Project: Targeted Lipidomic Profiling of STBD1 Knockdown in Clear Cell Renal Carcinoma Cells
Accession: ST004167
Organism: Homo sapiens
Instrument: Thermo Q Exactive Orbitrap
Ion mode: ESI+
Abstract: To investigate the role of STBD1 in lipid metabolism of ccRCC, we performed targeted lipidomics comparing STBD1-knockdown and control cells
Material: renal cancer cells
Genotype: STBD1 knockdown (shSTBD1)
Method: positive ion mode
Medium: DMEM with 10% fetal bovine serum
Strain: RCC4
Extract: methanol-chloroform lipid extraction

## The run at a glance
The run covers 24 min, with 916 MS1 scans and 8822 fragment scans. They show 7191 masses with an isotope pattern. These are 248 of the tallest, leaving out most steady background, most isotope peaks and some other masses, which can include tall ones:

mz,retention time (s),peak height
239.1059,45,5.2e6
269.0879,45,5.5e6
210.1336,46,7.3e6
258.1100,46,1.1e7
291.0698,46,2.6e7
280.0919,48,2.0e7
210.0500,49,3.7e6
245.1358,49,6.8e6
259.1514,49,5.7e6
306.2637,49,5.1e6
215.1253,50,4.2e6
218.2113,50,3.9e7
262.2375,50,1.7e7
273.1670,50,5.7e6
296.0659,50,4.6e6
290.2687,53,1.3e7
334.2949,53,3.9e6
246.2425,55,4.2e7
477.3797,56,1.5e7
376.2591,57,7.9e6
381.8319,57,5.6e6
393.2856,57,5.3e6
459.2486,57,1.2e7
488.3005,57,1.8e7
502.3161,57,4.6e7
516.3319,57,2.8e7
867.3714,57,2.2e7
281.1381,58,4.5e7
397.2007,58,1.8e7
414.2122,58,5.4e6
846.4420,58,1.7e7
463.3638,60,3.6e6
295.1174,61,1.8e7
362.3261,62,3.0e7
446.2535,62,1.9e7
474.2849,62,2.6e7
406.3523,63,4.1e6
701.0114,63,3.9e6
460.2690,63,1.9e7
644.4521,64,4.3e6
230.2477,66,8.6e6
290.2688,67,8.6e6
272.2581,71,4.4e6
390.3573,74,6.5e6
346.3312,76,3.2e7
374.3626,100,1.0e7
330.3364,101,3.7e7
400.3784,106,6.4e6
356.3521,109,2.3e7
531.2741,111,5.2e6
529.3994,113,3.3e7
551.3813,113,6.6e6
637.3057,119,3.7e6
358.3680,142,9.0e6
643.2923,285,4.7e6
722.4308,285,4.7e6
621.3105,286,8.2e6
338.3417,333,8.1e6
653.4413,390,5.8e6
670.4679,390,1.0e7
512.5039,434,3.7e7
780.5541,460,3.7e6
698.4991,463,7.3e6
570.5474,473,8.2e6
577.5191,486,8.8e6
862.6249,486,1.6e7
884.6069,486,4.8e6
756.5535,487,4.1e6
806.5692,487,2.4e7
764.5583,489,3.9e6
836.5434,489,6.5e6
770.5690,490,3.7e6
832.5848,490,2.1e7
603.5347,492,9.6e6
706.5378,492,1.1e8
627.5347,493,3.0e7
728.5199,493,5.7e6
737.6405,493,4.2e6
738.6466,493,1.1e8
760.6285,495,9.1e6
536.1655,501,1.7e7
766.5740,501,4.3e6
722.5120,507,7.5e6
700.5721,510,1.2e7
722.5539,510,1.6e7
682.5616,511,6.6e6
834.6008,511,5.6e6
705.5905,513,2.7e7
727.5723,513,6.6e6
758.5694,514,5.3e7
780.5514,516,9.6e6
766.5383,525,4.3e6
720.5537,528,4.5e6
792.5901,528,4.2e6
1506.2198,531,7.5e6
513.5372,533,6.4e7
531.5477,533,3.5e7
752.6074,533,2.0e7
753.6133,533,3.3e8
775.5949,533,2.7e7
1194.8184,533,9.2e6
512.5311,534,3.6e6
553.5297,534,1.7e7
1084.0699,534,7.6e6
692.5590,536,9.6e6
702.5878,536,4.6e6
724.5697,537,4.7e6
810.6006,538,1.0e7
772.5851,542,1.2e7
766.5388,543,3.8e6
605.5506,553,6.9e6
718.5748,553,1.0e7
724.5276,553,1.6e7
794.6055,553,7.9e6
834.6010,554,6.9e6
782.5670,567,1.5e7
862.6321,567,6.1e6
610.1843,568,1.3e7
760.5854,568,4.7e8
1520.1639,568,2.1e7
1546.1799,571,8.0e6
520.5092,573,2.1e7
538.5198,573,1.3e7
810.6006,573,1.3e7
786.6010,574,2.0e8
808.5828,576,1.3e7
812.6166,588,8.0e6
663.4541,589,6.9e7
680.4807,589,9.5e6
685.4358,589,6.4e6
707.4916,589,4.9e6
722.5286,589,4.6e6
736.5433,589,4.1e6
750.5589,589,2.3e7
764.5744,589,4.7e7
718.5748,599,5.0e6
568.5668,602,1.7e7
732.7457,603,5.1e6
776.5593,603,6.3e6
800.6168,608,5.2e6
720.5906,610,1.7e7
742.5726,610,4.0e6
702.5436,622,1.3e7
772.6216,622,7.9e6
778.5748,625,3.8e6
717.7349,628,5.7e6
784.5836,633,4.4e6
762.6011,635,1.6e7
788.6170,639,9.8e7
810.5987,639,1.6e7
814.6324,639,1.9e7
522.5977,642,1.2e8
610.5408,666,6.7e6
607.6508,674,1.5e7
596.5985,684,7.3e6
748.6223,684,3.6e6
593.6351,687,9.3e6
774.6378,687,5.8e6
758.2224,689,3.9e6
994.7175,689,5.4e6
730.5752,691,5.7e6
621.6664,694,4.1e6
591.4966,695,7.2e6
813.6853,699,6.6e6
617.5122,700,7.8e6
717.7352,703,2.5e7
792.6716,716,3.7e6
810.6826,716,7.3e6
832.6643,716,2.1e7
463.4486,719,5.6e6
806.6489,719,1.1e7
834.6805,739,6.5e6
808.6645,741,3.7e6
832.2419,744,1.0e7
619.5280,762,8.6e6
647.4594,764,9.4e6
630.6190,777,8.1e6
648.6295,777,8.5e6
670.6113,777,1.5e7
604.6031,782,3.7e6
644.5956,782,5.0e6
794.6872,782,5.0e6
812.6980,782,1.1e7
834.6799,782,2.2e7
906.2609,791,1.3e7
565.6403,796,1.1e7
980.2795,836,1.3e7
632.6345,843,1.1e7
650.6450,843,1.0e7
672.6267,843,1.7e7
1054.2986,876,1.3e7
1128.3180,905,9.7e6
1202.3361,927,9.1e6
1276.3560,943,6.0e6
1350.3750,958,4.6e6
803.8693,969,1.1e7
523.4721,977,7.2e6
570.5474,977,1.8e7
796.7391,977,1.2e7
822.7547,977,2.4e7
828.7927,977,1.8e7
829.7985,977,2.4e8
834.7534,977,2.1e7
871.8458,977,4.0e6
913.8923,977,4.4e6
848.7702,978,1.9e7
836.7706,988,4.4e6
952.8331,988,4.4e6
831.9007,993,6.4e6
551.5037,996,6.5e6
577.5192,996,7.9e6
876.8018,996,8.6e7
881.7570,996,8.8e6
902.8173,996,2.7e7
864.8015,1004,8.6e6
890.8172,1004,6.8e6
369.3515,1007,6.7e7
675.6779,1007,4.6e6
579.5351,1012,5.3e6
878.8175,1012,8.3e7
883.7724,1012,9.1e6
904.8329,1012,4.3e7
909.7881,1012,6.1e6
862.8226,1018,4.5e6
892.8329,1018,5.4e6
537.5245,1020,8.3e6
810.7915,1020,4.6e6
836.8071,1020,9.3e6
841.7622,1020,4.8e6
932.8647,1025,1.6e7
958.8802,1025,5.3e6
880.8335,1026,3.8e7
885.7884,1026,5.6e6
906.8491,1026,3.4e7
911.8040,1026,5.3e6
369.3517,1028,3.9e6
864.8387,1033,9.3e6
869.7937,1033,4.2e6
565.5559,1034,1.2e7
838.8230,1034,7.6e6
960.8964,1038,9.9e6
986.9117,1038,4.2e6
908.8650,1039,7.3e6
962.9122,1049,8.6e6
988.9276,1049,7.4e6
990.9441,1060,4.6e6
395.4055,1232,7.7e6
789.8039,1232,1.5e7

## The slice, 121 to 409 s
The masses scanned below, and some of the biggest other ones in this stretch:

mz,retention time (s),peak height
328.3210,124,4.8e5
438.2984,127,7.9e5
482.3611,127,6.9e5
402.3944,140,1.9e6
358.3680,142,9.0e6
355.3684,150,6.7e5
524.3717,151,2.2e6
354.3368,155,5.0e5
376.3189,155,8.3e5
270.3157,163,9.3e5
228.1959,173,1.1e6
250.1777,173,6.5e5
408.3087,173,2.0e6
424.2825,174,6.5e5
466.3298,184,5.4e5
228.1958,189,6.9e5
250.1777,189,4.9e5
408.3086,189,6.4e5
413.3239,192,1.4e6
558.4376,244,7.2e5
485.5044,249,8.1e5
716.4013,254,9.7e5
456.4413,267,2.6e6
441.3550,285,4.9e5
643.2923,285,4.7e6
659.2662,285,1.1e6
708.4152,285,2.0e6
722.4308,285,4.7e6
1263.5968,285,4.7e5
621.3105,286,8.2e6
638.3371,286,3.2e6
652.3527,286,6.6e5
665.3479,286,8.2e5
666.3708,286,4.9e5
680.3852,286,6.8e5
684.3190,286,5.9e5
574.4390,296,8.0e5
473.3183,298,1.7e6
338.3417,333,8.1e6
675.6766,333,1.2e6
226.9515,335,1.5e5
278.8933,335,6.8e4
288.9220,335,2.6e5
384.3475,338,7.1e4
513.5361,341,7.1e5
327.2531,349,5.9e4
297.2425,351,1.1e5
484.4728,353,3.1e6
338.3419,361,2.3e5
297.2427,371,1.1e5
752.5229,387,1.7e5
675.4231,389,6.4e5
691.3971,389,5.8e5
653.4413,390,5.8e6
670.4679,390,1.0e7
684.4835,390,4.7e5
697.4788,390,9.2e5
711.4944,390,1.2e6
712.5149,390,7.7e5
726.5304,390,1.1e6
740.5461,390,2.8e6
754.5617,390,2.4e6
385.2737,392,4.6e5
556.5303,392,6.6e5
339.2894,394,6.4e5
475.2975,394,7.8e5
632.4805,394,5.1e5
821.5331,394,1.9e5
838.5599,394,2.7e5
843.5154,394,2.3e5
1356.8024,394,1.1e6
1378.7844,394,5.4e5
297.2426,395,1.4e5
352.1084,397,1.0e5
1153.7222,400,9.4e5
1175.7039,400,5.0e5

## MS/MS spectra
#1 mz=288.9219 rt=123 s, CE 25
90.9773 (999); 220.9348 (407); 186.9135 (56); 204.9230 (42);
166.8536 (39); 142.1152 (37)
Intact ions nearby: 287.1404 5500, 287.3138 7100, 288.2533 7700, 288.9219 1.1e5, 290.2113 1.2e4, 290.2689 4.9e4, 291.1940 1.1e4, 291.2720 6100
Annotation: Reads as inorganic or metal-containing ion. (p = 0.80)

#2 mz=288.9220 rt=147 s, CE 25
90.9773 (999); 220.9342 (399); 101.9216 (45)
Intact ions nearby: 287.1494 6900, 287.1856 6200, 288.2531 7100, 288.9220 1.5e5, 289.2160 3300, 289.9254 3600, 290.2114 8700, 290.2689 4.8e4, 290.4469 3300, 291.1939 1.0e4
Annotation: Reads as inorganic or metal-containing ion. A better scan would help confirm this. (p = 0.78)

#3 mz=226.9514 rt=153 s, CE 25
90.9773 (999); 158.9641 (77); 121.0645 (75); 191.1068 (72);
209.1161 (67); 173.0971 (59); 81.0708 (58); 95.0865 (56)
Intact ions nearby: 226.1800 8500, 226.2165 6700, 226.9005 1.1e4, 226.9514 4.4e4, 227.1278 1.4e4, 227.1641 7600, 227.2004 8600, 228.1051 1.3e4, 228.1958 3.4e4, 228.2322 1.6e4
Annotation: Reads as salt cluster ion. (p = 0.97) The spectrum may be mixed.

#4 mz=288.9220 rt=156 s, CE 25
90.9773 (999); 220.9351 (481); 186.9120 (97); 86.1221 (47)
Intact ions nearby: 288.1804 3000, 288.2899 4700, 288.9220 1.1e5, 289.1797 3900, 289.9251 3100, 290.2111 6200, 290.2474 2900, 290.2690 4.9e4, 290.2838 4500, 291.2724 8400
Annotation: Reads as inorganic or metal-containing ion. (p = 0.65)

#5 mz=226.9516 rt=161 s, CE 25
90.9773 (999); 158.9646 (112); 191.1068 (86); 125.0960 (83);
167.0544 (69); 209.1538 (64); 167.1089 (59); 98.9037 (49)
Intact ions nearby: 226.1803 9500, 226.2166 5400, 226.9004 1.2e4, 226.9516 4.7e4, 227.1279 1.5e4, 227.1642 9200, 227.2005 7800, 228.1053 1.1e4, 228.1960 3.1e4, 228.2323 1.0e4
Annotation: Reads as salt cluster ion. (p = 0.97) The spectrum may be mixed.

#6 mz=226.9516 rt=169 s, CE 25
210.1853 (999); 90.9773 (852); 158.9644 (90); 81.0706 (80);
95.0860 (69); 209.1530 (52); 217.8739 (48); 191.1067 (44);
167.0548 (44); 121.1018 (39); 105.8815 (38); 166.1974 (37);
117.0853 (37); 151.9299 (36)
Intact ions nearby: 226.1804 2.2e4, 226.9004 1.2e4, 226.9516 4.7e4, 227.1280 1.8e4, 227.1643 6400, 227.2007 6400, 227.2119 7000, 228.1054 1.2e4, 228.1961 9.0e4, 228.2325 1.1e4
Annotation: Reads as salt cluster ion. A better scan would help confirm this. (p = 0.95) The spectrum may be mixed.

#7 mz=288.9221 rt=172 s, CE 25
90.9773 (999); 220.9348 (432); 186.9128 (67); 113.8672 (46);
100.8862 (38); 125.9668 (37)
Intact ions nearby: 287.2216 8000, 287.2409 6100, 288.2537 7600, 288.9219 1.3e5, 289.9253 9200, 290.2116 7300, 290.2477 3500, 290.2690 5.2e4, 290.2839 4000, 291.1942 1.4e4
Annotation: Reads as inorganic or metal-containing ion. (p = 0.80)

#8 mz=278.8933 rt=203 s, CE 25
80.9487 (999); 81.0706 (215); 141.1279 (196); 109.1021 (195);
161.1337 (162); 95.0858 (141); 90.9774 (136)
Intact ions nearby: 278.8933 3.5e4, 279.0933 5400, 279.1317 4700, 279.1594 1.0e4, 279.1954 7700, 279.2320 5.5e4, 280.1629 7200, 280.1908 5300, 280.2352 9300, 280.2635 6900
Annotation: Unassigned. The spectrum may be mixed.

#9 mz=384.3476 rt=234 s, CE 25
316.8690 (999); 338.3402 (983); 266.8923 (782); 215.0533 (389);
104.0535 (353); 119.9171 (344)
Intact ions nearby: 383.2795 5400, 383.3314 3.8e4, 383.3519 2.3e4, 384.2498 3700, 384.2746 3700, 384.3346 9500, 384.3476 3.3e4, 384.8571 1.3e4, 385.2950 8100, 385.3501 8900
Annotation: The ion is C23H46NO3+. A better scan would help confirm this. Much of the strong signal is not assigned to this ion.

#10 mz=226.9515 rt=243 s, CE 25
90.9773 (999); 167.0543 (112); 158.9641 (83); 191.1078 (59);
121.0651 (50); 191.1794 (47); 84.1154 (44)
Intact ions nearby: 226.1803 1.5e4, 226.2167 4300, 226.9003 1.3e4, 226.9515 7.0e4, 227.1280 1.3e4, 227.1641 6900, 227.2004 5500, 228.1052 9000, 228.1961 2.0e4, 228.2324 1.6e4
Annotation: Reads as salt cluster ion. (p = 0.97)

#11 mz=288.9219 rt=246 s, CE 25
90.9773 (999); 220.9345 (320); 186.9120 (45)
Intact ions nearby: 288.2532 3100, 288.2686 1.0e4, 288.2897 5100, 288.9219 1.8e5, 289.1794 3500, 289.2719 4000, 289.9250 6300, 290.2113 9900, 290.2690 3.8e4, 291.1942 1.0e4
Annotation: Reads as inorganic or metal-containing ion. (p = 0.80)

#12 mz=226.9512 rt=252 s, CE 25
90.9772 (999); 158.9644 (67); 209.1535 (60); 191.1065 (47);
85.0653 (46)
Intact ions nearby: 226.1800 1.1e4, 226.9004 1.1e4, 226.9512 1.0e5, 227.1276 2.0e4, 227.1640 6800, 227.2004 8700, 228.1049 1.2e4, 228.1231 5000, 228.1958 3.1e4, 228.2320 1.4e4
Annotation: Reads as salt cluster ion. (p = 0.97)

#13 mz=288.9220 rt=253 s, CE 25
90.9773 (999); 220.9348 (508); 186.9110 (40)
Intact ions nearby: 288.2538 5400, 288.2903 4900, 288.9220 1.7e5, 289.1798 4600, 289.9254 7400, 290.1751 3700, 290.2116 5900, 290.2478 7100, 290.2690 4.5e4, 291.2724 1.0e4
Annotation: Reads as inorganic or metal-containing ion. A better scan would help confirm this. (p = 0.78)

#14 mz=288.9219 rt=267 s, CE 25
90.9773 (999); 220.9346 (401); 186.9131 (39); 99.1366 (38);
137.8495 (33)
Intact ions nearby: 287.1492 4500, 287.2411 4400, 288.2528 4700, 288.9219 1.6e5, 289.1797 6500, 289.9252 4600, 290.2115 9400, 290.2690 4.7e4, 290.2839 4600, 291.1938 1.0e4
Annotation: Reads as inorganic or metal-containing ion. (p = 0.65)

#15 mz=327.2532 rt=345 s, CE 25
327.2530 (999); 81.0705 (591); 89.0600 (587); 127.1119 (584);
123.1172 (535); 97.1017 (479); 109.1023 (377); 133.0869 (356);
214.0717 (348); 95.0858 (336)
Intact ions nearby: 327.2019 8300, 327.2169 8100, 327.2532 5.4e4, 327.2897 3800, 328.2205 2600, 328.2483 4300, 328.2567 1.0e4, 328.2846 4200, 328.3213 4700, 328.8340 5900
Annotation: The ion is C19H35O4+. (p = 1.00).
Assigned peaks: 327.2530 precursor; 127.1119 C8H15O+; 123.1172 C9H15+; 109.1023 C8H13+; 97.1017 C7H13+; 95.0858 C7H11+; 81.0705 C6H9+

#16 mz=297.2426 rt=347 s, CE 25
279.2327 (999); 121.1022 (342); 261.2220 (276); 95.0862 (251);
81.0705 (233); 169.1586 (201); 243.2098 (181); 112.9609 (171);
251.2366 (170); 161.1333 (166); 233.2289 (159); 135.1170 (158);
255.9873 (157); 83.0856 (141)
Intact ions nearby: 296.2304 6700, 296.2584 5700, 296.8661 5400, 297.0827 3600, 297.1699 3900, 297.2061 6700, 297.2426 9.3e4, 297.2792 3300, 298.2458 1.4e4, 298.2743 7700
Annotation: The ion is C18H33O3+. (p = 1.00).
Assigned peaks: 279.2327 C18H31O2+ (H2O lost); 261.2220 C18H29O+ (2 H2O lost); 169.1586 C11H21O+ (C7H12O2 lost); 161.1333 C12H17+; 135.1170 C10H15+ (C8H18O3 lost); 121.1022 C9H13+ (C9H20O3 lost); 95.0862 C7H11+; 83.0856 C6H11+; 81.0705 C6H9+

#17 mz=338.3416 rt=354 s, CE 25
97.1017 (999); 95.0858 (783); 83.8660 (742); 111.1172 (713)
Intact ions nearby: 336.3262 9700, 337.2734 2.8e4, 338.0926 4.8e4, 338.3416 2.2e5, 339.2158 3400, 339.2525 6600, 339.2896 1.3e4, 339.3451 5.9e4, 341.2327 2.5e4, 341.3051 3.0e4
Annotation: The ion is C22H44NO+. (p = 1.00).
Assigned peaks: 111.1172 C8H15+; 97.1017 C7H13+; 95.0858 C7H11+

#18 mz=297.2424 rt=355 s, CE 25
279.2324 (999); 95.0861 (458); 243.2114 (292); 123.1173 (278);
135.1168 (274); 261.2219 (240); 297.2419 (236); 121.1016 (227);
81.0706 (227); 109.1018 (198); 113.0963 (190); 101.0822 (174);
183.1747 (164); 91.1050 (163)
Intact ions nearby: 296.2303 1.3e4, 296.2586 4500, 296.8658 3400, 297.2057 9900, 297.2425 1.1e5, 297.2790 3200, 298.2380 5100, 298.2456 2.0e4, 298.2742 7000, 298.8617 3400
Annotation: The ion is C18H33O3+. (p = 1.00).
Assigned peaks: 297.2419 precursor; 279.2324 C18H31O2+ (H2O lost); 261.2219 C18H29O+ (2 H2O lost); 243.2114 C18H27+ (3 H2O lost); 183.1747 C12H23O+ (C6H10O2 lost); 135.1168 C10H15+ (C8H18O3 lost); 123.1173 C9H15+ (C9H18O3 lost); 121.1016 C9H13+ (C9H20O3 lost); 113.0963 C7H13O+ (C11H20O2 lost); 109.1018 C8H13+ (C10H20O3 lost); 95.0861 C7H11+; 81.0706 C6H9+

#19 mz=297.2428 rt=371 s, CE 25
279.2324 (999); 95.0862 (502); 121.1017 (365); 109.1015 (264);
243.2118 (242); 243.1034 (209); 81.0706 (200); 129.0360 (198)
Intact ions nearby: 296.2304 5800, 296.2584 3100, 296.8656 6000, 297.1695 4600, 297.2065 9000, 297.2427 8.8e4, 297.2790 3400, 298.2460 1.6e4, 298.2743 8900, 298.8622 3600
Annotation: The ion is C18H33O3+. (p = 1.00).
Assigned peaks: 279.2324 C18H31O2+ (H2O lost); 243.2118 C18H27+ (3 H2O lost); 121.1017 C9H13+ (C9H20O3 lost); 109.1015 C8H13+ (C10H20O3 lost); 95.0862 C7H11+; 81.0706 C6H9+

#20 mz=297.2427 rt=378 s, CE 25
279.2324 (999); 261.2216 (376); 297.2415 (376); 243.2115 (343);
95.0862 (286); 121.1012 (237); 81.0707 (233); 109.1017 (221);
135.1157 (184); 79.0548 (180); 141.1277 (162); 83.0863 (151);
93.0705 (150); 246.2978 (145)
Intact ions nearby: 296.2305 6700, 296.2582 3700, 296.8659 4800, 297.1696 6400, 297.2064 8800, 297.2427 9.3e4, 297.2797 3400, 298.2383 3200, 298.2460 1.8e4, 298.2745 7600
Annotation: The ion is C18H33O3+. (p = 1.00).
Assigned peaks: 297.2415 precursor; 279.2324 C18H31O2+ (H2O lost); 261.2216 C18H29O+ (2 H2O lost); 243.2115 C18H27+ (3 H2O lost); 141.1277 C9H17O+ (C9H16O2 lost); 121.1012 C9H13+ (C9H20O3 lost); 109.1017 C8H13+ (C10H20O3 lost); 95.0862 C7H11+; 93.0705 C7H9+; 83.0863 C6H11+; 81.0707 C6H9+; 79.0548 C6H7+

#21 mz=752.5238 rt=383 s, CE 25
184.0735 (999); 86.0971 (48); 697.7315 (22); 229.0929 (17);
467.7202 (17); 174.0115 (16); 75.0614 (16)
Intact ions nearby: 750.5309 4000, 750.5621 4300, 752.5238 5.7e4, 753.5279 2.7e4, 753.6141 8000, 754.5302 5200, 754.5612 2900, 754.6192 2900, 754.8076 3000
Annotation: [M+H]+ of PC 34:5, C42H74NO8P (rule-based lipid annotation). Sum composition; the individual chains are not resolved.
Assigned peaks: 184.0735 C5H15NO4P+; 86.0971 C5H12N+

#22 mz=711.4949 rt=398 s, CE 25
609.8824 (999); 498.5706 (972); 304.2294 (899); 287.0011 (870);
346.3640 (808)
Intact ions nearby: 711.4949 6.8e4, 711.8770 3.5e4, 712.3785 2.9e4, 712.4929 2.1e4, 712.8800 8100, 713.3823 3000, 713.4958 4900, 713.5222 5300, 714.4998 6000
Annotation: Ion formula probably C42H67N2O7+. Another ion of the same compound would help confirm this. Much of the strong signal is not assigned to this ion.

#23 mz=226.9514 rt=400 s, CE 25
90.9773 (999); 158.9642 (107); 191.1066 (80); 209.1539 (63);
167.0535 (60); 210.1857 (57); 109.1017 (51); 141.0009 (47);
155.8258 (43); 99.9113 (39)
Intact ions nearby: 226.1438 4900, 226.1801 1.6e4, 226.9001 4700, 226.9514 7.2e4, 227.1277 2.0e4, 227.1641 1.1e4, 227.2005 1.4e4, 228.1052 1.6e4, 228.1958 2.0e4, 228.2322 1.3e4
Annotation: Reads as salt cluster ion. (p = 0.97)

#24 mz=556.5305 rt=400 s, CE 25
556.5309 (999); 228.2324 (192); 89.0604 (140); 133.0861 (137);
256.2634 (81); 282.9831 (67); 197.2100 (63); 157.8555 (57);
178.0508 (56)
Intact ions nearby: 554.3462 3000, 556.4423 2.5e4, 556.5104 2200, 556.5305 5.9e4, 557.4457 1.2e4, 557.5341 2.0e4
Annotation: The ion is C34H70NO4+. A better scan would help confirm this. (p = 0.96).
Assigned peaks: 556.5309 precursor; 228.2324 C14H30NO+

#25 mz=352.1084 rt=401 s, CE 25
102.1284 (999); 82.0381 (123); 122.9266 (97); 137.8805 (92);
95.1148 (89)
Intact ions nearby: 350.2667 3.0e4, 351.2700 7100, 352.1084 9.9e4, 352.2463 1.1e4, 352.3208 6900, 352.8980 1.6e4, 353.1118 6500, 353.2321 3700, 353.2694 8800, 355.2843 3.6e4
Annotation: Ranked ion formulas (unconfirmed): C9H22NO13+ 0.24. By mass alone: 102.1284 C6H16N+.

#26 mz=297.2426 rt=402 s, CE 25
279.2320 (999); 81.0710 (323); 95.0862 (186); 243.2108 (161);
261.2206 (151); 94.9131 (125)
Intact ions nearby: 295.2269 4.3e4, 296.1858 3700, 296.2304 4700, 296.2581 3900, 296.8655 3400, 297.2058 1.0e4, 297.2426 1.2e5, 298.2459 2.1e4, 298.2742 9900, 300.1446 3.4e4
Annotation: The ion is C18H33O3+.

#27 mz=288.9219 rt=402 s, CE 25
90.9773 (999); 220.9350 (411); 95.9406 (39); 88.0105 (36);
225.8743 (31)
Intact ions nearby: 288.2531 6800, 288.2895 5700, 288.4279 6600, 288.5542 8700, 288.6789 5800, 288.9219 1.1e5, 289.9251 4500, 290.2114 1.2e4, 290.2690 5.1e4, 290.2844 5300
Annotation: Reads as inorganic or metal-containing ion. (p = 0.65)

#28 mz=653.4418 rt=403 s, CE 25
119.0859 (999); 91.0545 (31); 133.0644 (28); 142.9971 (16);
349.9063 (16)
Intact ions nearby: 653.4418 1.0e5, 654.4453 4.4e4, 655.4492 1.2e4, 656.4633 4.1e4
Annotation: Ion formula probably C40H61O7+. Another ion of the same compound would help confirm this. (p = 0.77).
Assigned peaks: 119.0859 C9H11+

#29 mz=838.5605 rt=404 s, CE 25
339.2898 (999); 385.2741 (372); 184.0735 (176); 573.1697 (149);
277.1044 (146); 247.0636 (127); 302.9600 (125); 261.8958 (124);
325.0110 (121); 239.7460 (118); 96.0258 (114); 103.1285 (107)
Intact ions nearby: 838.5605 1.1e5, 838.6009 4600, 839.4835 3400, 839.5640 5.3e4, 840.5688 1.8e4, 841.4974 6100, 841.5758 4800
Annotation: The ion is C46H81NO10P+.

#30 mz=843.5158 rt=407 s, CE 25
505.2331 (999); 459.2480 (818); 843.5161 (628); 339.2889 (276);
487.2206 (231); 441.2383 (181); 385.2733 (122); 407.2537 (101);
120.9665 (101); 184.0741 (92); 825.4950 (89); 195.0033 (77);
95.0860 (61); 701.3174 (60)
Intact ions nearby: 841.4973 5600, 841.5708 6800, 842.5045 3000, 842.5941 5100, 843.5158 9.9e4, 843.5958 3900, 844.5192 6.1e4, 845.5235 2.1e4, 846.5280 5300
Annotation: Comes out with scan 29, and the two masses fit one molecule, C46H77O10P, as [M+NH4]+ there and [M+Na]+ here. The ion is then C46H77NaO10P+.

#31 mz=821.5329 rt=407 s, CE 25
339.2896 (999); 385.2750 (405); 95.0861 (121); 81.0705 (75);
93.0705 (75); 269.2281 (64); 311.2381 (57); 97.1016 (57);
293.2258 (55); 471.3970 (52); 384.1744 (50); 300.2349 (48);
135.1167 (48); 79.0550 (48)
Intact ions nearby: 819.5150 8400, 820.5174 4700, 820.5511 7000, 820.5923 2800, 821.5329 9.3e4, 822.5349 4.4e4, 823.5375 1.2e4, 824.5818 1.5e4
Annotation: Comes out with scan 29, and the two masses fit one molecule, C46H77O10P, as [M+NH4]+ there and [M+H]+ here. So this ion is probably C46H78O10P+.

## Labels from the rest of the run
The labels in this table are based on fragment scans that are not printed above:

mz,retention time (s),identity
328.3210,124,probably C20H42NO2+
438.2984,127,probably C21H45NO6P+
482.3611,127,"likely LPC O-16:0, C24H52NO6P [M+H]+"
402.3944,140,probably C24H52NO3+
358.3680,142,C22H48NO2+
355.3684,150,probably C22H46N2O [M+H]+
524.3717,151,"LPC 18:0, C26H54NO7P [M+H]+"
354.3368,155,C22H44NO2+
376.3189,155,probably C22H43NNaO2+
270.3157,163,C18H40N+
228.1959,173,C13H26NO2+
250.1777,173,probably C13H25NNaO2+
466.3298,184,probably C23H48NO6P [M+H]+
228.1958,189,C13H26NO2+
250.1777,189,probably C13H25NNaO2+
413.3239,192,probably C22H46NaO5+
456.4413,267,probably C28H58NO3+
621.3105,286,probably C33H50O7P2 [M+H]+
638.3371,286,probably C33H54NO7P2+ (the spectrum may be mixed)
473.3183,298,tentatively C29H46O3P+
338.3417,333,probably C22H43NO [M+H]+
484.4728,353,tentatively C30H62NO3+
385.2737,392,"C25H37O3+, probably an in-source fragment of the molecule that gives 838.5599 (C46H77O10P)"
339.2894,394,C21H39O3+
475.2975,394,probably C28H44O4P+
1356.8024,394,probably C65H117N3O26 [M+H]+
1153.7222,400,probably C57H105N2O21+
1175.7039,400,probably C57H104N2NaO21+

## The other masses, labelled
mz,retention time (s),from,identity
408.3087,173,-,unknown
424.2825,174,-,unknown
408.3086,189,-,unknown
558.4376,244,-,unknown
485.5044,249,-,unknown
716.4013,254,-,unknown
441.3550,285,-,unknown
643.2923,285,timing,probably [M+Na]+ of the molecule that gives 621.3105 (C33H50O7P2)
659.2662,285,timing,probably [M+K]+ of the molecule that gives 621.3105 (C33H50O7P2)
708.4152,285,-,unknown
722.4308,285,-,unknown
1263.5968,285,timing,probably [2M+Na]+ of the molecule that gives 621.3105 (C33H50O7P2)
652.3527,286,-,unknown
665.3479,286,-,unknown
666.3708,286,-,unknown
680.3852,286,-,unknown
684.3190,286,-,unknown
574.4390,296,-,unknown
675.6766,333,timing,probably [2M+H]+ of the molecule that gives 338.3417 (C22H43NO)
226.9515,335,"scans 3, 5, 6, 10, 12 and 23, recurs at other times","probably a salt cluster ion (perhaps background, or a peak's tail)"
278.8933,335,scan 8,unknown
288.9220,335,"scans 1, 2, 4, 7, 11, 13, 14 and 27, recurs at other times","probably an inorganic or metal-containing ion (perhaps background, or a peak's tail)"
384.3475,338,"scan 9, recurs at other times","probably C23H46NO3+ (the spectrum may be mixed) (perhaps background, or a peak's tail)"
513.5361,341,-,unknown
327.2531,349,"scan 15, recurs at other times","C19H35O4+ (perhaps background, or a peak's tail)"
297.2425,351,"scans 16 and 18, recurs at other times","C18H33O3+ (perhaps background, or a peak's tail)"
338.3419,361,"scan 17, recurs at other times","C22H44NO+ (perhaps background, or a peak's tail)"
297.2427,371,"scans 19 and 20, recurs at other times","C18H33O3+ (perhaps background, or a peak's tail)"
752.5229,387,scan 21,"PC 34:5, C42H74NO8P [M+H]+"
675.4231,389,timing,probably [M+Na]+ of the molecule that gives 653.4413 (tentatively C40H60O7)
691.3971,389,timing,probably [M+K]+ of the molecule that gives 653.4413 (tentatively C40H60O7)
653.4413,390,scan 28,"tentatively C40H61O7+, which with 675.4231, 670.4679 and 691.3971 fits [M+H]+ of C40H60O7"
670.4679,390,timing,probably [M+NH4]+ of the molecule that gives 653.4413 (tentatively C40H60O7)
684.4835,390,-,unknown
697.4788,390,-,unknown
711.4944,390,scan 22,tentatively C42H67N2O7+ (the spectrum may be mixed)
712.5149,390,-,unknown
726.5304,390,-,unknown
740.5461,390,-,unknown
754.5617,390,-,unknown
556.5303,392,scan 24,probably C34H70NO4+
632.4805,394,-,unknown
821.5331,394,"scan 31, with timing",probably [M+H]+ of the molecule that gives 838.5599 (C46H77O10P)
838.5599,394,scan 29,"probably C46H81NO10P+, which with 821.5331, 843.5154 and 385.2737 fits [M+NH4]+ of C46H77O10P"
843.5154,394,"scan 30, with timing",probably [M+Na]+ of the molecule that gives 838.5599 (C46H77O10P)
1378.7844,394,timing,probably [M+Na]+ of the molecule that gives 1356.8024 (C65H117N3O26)
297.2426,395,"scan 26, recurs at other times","probably C18H33O3+ (perhaps background, or a peak's tail)"
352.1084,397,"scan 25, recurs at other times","unknown (perhaps background, or a peak's tail)"

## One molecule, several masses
- At 286 s, 4 masses probably come from one molecule, C33H50O7P2: 621.3105 [M+H]+, 643.2923 [M+Na]+, 659.2662 [M+K]+ and 1263.5968 [2M+Na]+.
- At 333 s, 2 masses probably come from one molecule, C22H43NO: 338.3417 [M+H]+ and 675.6766 [2M+H]+.
- At 390 s, 4 masses probably come from one molecule, C40H60O7: 653.4413 [M+H]+, 675.4231 [M+Na]+, 670.4679 [M+NH4]+ and 691.3971 [M+K]+.
- At 394 s, 2 masses probably come from one molecule, C65H117N3O26: 1356.8024 [M+H]+ and 1378.7844 [M+Na]+.
- At 394 s, 4 masses probably come from one molecule, C46H77O10P: 838.5599 [M+NH4]+, 821.5331 [M+H]+, 843.5154 [M+Na]+ and 385.2737 fragment.